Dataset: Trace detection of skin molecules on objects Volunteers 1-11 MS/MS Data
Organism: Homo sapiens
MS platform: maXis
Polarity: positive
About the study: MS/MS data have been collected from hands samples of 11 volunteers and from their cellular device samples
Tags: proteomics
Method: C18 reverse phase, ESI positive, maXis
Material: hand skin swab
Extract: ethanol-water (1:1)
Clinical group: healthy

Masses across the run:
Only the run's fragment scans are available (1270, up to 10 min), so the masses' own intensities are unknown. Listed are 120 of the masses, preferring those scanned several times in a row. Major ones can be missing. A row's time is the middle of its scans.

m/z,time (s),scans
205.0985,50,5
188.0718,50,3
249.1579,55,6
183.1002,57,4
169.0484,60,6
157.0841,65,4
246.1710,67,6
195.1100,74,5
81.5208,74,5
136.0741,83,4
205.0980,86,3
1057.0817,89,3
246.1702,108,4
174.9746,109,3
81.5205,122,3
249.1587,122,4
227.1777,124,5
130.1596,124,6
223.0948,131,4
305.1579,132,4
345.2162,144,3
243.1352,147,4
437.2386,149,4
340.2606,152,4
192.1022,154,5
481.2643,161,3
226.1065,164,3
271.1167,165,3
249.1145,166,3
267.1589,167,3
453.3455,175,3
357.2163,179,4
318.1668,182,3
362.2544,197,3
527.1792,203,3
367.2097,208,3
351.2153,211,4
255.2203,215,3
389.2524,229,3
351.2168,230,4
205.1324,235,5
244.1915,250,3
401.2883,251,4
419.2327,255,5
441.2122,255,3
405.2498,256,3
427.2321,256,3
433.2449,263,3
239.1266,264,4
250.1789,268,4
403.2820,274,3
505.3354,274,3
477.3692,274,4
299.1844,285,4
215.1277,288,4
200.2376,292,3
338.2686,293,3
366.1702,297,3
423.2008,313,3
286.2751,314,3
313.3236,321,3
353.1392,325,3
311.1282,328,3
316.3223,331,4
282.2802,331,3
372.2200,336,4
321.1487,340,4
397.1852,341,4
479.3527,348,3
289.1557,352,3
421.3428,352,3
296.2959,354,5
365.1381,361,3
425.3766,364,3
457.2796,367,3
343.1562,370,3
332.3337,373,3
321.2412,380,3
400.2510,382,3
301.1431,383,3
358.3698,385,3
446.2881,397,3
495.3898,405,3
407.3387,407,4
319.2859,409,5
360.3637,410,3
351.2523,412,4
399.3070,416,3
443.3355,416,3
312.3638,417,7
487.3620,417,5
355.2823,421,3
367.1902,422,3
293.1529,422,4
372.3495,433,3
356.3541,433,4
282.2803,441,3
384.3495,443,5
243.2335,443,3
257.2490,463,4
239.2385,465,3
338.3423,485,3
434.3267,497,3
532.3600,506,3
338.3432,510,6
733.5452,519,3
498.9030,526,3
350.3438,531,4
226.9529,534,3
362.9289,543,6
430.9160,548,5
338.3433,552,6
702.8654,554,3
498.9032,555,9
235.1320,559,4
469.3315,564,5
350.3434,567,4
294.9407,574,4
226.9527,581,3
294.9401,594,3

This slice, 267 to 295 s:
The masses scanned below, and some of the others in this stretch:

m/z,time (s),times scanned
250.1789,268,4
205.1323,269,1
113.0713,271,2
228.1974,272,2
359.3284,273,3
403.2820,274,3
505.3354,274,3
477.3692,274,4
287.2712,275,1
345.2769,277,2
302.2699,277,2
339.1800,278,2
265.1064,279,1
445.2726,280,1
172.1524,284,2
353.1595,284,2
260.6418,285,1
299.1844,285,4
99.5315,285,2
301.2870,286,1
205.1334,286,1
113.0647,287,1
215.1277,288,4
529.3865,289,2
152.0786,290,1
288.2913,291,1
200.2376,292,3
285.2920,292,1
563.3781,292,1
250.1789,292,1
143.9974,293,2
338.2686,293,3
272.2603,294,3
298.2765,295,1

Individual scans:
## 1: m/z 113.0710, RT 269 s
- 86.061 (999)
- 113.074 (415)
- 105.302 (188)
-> C5H9N2O+; most likely C5H8N2O as [M+H]+. No structure assigned. This scan alone may not settle the call.
Structure candidates for C5H8N2O [M+H]+, most likely first: morpholine-3-carbonitrile, N#CC1COCCN1, p=0.12; none of these, p=0.88
Annotated peaks: 86.061 = C4H8NO+ (loss of HCN)

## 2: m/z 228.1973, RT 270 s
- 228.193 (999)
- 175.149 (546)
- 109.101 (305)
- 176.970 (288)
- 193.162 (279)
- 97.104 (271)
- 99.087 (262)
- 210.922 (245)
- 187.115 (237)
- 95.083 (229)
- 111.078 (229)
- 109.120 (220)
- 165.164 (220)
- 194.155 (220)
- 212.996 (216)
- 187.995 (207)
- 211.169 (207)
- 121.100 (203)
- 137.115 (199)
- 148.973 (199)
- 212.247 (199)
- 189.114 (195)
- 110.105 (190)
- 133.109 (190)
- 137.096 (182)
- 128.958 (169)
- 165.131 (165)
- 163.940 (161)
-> Neutral losses: NH3 to 211.169. Low-mass fragments fit 165.164 C12H21+, 109.101 C8H13+.

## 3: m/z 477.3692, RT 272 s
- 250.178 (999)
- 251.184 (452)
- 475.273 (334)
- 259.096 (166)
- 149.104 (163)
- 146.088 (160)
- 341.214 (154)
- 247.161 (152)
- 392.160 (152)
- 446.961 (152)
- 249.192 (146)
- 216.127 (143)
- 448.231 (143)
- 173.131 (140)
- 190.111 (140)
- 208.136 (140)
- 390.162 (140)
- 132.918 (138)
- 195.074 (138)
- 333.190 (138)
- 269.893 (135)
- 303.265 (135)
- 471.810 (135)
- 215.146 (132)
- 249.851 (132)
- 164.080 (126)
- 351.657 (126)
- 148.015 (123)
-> Ion formula C26H50N2NaO4+; adduct and structure open. This ion alone may not settle the call.

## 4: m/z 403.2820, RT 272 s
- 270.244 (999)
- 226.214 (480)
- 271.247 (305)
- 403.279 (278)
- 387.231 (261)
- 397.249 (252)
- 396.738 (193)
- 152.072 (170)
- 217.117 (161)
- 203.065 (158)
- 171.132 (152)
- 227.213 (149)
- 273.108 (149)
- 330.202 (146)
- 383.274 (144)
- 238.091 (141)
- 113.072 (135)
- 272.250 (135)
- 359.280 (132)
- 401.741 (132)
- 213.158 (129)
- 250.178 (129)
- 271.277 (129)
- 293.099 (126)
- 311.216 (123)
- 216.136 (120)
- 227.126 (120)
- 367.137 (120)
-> Low-mass fragments fit 152.072 C8H10NO2+, 113.072 C5H9N2O+.

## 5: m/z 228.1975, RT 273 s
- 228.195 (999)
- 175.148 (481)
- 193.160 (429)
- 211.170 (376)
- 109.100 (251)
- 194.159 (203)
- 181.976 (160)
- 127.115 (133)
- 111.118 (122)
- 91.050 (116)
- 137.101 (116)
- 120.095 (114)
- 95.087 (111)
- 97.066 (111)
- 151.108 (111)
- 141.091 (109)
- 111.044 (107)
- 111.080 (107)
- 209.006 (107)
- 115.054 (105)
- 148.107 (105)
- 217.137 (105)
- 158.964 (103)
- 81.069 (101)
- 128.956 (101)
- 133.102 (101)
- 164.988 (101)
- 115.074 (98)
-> Ion formula C13H26NO2+; adduct and structure open.

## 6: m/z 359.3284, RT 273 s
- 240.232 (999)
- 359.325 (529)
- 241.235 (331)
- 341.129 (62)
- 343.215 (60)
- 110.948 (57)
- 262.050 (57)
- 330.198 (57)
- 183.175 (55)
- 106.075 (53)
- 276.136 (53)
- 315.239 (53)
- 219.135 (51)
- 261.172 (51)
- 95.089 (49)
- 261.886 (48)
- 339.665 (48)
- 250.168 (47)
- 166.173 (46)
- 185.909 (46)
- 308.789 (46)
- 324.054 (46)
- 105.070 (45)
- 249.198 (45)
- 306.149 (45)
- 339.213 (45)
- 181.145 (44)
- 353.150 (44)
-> [M]+ of C20H43N2O3; a weak lead is CCCCCCCCCCCC(=O)NCCC[N+](C)(C)CC(O)CO or something close to it. Class: Fatty Acyls. This scan alone may not settle the call.
Annotated peaks: 359.325 = C20H43N2O3+ precursor; 240.232 = C15H30NO+; 183.175 = C12H23O+; 105.070 = C8H9+

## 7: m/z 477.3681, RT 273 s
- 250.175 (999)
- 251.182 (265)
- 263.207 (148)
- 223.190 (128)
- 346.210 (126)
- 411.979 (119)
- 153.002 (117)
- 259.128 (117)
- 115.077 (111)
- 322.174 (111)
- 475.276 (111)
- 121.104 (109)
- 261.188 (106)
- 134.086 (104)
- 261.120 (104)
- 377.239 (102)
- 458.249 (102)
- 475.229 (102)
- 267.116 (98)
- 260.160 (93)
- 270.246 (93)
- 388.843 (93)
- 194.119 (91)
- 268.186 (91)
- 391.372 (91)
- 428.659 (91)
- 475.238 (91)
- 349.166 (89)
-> Ion formula C26H50N2NaO4+; adduct and structure open. This ion alone may not settle the call.

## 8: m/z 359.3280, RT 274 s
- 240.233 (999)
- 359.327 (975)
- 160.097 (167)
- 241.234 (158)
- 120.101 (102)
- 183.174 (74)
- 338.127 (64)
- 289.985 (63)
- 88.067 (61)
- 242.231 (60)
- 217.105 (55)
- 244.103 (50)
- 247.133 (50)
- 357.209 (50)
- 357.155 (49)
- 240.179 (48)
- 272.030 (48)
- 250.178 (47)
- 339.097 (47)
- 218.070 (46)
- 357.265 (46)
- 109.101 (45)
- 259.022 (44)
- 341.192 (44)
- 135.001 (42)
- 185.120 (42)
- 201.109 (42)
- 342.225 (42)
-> [M]+ of C20H43N2O3; a weak lead is CCCCCCCCCCCC(=O)NCCC[N+](C)(C)CC(O)CO or something close to it. This scan alone may not settle the call.
Annotated peaks: 359.327 = C20H43N2O3+ precursor; 240.233 = C15H30NO+; 183.174 = C12H23O+; 160.097 = C7H14NO3+; 120.101 = C5H14NO2+; 109.101 = C8H13+

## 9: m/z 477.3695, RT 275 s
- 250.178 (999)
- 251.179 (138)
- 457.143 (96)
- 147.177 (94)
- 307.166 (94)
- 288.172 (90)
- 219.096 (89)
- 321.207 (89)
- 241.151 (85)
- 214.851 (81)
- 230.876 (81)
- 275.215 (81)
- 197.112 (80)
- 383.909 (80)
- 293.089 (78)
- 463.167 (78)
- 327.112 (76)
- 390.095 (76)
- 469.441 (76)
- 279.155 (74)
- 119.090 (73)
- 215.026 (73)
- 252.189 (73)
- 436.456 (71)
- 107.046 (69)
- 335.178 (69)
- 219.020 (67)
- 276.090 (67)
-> Tentatively 1-(heptan-2-ylamino)cyclopentane-1-carboxylic acid, CCCCCC(C)NC1(C(=O)O)CCCC1 (C13H25NO2, [2M+Na]+). This ion alone may not settle the call.
Annotated peaks: 279.155 = C14H24NaO4+; 241.151 = C10H22N2NaO3+; 107.046 = C5H8NaO+

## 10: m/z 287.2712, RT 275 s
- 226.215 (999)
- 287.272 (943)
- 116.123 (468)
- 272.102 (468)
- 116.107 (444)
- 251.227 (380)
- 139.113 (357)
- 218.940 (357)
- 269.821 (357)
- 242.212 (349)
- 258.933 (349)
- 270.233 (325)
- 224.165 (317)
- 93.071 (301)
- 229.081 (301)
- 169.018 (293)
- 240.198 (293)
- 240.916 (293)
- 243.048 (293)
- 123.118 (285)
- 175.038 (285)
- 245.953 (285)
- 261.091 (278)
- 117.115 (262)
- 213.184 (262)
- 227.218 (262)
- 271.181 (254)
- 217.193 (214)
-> Neutral losses: C2H7N to 242.212. Low-mass fragments fit 123.118 C9H15+.

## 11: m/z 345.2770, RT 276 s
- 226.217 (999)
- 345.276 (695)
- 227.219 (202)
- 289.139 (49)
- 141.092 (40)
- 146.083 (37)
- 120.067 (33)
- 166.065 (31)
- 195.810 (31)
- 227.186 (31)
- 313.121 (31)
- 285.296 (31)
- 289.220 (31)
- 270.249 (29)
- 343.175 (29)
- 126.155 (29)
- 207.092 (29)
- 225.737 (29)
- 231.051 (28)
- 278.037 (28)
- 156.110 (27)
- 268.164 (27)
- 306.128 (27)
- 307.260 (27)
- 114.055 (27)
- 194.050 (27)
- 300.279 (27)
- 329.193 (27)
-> Ranked ion formulas (unconfirmed): C18H37N2O4+, score 0.27.

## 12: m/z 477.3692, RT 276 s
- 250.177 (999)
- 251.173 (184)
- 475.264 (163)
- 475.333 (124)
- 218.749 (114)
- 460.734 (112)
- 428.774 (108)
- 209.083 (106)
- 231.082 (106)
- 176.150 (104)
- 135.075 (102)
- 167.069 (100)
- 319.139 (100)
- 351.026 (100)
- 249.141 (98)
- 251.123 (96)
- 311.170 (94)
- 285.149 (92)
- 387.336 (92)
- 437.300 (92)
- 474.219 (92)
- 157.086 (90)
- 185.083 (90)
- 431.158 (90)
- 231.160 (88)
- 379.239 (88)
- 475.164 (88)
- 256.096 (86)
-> Tentatively 1-(heptan-2-ylamino)cyclopentane-1-carboxylic acid, CCCCCC(C)NC1(C(=O)O)CCCC1 (C13H25NO2, [2M+Na]+). This ion alone may not settle the call.
Annotated peaks: 251.173 = C12H24N2NaO2+; 250.177 = C13H25NNaO2+; 231.160 = C12H23O4+; 167.069 = C7H12NaO3+; 157.086 = C8H13O3+; 135.075 = C4H11N2O3+

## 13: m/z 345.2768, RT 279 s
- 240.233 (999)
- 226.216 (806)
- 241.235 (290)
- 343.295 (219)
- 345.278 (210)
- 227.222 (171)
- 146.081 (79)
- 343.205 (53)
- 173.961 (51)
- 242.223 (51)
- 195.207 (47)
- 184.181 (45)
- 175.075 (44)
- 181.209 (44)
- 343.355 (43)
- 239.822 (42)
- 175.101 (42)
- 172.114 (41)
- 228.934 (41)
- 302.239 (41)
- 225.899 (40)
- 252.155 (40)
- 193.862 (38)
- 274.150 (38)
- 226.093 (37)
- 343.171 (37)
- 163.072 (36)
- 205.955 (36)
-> C18H37N2O4+; most likely C18H36N2O4 as [M+H]+. No structure assigned. This scan alone may not settle the call.
Structure candidates for C18H36N2O4 [M+H]+, most likely first: CCCCCCCCCCCC(=O)NCCN(CCO)CC(=O)O, p=0.41; none of these, p=0.59
Annotated peaks: 345.278 = C18H37N2O4+ precursor; 240.233 = C15H30NO+; 226.216 = C14H28NO+; 175.075 = C11H11O2+; 146.081 = C6H12NO3+

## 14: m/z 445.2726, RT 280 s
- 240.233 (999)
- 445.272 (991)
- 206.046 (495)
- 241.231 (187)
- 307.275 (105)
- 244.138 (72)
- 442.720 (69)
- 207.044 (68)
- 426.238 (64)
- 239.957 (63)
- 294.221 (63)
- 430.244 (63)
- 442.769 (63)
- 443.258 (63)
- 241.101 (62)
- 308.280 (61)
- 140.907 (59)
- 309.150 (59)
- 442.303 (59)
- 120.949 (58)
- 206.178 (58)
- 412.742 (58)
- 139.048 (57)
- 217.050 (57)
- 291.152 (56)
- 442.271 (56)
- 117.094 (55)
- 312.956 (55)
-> Ranked ion formulas (unconfirmed): C25H37N2O5+, score 0.08.

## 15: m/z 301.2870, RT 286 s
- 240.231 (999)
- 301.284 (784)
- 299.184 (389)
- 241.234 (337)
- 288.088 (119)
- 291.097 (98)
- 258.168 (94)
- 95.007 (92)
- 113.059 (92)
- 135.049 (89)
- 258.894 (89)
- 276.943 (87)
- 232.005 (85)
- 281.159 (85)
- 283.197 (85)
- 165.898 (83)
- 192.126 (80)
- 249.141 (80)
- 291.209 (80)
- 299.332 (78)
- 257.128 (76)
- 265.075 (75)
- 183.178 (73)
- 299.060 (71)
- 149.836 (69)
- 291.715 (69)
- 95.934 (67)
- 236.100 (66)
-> Best ion formula, uncertain: C17H37N2O2+.
Structure candidates for C17H36N2O2 [M+H]+, most likely first: lauramidopropyl dimethylamine oxide, CCCCCCCCCCCC(=O)NCCC[N+](C)(C)[O-], p=0.38; none of these, p=0.62
Annotated peaks: 301.284 = C17H37N2O2+ precursor; 240.231 = C15H30NO+ (loss of C2H7NO); 113.059 = C6H9O2+

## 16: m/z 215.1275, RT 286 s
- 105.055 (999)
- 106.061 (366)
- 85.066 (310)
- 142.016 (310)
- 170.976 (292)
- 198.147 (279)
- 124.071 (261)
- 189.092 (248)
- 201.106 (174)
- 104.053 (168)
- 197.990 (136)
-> Low-mass fragments fit 105.055 C4H9O3+, 85.066 C5H9O+.

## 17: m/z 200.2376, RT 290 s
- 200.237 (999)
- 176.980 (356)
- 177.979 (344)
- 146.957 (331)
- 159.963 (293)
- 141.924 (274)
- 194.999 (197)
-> Best ion formula, uncertain: C13H30N+. This scan alone may not settle the call. Some main peaks are unassigned, so the spectrum may be mixed.

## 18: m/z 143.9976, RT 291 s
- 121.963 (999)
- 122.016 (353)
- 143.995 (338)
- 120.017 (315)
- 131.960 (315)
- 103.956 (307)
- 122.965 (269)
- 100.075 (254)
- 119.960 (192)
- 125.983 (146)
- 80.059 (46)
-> Reads as inorganic or metal-containing ion. This scan alone may not settle the call.

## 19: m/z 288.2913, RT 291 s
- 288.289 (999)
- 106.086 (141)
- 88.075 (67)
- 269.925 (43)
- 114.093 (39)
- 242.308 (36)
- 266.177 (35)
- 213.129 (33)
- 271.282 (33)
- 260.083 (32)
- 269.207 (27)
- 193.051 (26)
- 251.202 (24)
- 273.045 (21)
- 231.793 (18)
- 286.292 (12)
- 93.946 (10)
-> Ion formula C17H38NO2+; adduct and structure open.

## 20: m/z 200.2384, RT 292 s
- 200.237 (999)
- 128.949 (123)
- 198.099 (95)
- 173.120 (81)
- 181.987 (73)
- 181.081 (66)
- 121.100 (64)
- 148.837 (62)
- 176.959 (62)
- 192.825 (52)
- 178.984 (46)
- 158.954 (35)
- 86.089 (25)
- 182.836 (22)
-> Best ion formula, uncertain: C13H30N+. This scan alone may not settle the call.

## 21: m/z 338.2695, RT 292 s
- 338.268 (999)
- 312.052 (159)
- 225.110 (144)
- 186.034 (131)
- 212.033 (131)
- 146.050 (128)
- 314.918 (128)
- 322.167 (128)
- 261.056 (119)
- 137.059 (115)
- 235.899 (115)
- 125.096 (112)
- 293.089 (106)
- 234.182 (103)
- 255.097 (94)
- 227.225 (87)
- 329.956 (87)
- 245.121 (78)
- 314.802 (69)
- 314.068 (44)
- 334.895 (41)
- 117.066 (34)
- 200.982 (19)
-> Best ion formula, uncertain: C18H37NNaO3+. This ion alone may not settle the call.

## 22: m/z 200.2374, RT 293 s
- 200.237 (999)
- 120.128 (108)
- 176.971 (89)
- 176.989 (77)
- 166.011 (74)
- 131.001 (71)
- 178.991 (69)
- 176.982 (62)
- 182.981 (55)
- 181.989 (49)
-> Best ion formula, uncertain: C13H30N+. This scan alone may not settle the call.

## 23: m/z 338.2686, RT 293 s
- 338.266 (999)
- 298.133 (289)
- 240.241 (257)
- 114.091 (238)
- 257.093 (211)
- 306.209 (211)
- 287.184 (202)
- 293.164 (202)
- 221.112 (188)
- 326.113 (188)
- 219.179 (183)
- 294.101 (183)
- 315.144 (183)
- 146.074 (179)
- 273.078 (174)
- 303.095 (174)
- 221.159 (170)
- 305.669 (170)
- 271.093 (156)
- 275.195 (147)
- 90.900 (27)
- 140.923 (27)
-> Best ion formula, uncertain: C18H37NNaO3+. This ion alone may not settle the call.

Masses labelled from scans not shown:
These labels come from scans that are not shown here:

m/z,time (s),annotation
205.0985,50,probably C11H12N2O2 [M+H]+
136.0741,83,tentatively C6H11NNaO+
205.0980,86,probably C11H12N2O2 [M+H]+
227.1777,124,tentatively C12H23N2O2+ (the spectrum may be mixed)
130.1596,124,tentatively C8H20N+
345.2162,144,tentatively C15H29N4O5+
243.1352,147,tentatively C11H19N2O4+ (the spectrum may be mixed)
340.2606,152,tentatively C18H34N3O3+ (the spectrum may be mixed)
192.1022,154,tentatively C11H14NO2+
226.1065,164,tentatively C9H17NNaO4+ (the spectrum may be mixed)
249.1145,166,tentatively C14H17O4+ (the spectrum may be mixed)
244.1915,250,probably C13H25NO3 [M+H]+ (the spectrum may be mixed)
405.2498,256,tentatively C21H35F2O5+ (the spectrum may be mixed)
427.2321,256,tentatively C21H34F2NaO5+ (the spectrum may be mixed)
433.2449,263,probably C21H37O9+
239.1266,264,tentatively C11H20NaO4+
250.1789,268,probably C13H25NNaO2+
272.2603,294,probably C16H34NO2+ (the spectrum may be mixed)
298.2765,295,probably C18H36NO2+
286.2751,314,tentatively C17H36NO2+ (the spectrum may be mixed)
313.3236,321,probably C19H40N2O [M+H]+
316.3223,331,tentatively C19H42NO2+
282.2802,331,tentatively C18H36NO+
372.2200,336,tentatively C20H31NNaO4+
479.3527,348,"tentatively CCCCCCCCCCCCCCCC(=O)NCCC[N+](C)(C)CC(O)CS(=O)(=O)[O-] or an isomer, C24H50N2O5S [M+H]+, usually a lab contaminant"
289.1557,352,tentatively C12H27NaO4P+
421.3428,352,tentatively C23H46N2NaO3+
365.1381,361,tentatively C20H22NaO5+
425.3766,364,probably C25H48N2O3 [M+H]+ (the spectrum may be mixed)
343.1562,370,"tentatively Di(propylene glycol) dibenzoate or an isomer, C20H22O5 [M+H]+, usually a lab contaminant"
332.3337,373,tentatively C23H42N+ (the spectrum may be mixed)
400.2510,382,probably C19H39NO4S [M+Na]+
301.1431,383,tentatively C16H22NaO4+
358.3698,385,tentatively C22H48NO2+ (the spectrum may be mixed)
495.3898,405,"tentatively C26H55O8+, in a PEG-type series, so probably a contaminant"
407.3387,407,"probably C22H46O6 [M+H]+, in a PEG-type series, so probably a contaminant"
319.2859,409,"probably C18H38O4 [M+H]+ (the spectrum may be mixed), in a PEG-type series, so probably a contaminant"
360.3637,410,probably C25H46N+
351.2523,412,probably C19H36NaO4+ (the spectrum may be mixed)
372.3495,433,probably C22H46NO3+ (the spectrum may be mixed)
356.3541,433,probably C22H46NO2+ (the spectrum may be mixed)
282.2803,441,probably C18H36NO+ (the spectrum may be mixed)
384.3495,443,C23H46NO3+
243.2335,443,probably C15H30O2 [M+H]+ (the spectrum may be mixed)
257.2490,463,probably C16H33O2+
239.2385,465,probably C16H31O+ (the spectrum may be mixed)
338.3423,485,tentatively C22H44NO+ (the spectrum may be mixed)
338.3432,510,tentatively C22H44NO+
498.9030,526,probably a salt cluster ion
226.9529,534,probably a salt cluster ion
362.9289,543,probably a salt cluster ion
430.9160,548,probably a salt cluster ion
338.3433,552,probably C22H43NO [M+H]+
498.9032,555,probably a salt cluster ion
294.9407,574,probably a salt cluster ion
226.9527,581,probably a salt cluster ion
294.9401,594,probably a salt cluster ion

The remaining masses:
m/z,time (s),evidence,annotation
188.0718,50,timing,probably [M+H-NH3]+ of the molecule that gives 205.0985 (C11H12N2O2)
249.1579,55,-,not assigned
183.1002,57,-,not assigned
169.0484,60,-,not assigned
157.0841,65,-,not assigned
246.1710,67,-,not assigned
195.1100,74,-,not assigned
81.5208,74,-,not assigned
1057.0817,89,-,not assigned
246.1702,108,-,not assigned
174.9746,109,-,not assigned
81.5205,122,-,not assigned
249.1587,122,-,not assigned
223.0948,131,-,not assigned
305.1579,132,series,"likely a PEG-type polymer or detergent, in a series 44.026 Da apart in neutral mass"
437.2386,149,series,"likely a PEG-type polymer or detergent, in a series 44.026 Da apart in neutral mass"
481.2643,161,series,"likely a PEG-type polymer or detergent, in a series 44.026 Da apart in neutral mass"
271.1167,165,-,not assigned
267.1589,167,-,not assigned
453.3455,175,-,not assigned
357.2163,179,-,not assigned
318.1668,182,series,"likely a PEG-type polymer or detergent, in a series 44.026 Da apart in neutral mass"
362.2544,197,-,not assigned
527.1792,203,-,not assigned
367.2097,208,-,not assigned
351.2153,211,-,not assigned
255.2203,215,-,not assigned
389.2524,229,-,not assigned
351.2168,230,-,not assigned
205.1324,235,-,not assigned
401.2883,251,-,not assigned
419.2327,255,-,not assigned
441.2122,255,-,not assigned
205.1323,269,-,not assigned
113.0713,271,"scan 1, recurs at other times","probably C5H8N2O [M+H]+ (perhaps background, or a peak's tail)"
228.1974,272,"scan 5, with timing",probably [M+H]+ of the molecule that gives 477.3692 (C13H25NO2)
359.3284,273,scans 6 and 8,"tentatively CCCCCCCCCCCC(=O)NCCC[N+](C)(C)CC(O)CO or an isomer, C20H43N2O3 [M]+, usually a lab contaminant"
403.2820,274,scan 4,not assigned
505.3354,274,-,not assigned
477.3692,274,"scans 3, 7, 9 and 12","tentatively 1-(heptan-2-ylamino)cyclopentane-1-carboxylic acid, C13H25NO2 [2M+Na]+"
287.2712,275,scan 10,not assigned
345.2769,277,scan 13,probably C18H36N2O4 [M+H]+
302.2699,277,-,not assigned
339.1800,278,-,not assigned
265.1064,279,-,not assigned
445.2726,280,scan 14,not assigned
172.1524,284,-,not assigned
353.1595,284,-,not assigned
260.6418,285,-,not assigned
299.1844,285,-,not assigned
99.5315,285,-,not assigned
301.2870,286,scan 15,tentatively C17H37N2O2+
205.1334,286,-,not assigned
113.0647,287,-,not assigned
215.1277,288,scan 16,not assigned
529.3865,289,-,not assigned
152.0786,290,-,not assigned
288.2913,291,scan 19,probably C17H38NO2+
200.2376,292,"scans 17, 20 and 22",tentatively C13H30N+ (the spectrum may be mixed)
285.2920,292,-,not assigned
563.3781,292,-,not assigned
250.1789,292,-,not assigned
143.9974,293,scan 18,probably an inorganic or metal-containing ion
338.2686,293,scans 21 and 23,tentatively C18H37NNaO3+
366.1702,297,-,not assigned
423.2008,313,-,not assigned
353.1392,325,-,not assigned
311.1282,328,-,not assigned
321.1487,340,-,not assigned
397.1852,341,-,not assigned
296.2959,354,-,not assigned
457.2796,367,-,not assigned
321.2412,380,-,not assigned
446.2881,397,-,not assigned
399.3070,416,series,"likely a PEG-type polymer or detergent, in a series 44.026 Da apart in neutral mass"
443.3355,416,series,"likely a PEG-type polymer or detergent, in a series 44.026 Da apart in neutral mass"
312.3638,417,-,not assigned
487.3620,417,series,"likely a PEG-type polymer or detergent, in a series 44.026 Da apart in neutral mass"
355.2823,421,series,"likely a PEG-type polymer or detergent, in a series 44.026 Da apart in neutral mass"
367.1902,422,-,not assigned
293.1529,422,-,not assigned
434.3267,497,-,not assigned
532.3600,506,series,"likely a PEG-type polymer or detergent, in a series 44.026 Da apart in neutral mass"
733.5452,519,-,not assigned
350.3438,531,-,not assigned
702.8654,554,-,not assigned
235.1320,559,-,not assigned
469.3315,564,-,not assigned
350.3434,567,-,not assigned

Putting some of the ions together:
- At 50 s, 2 masses probably come from one molecule, C11H12N2O2: 205.0985 [M+H]+ and 188.0718 [M+H-NH3]+.
- At 274 s, 2 masses probably come from one molecule, tentatively 1-(heptan-2-ylamino)cyclopentane-1-carboxylic acid (C13H25NO2): 477.3692 [2M+Na]+ and 228.1974 [M+H]+.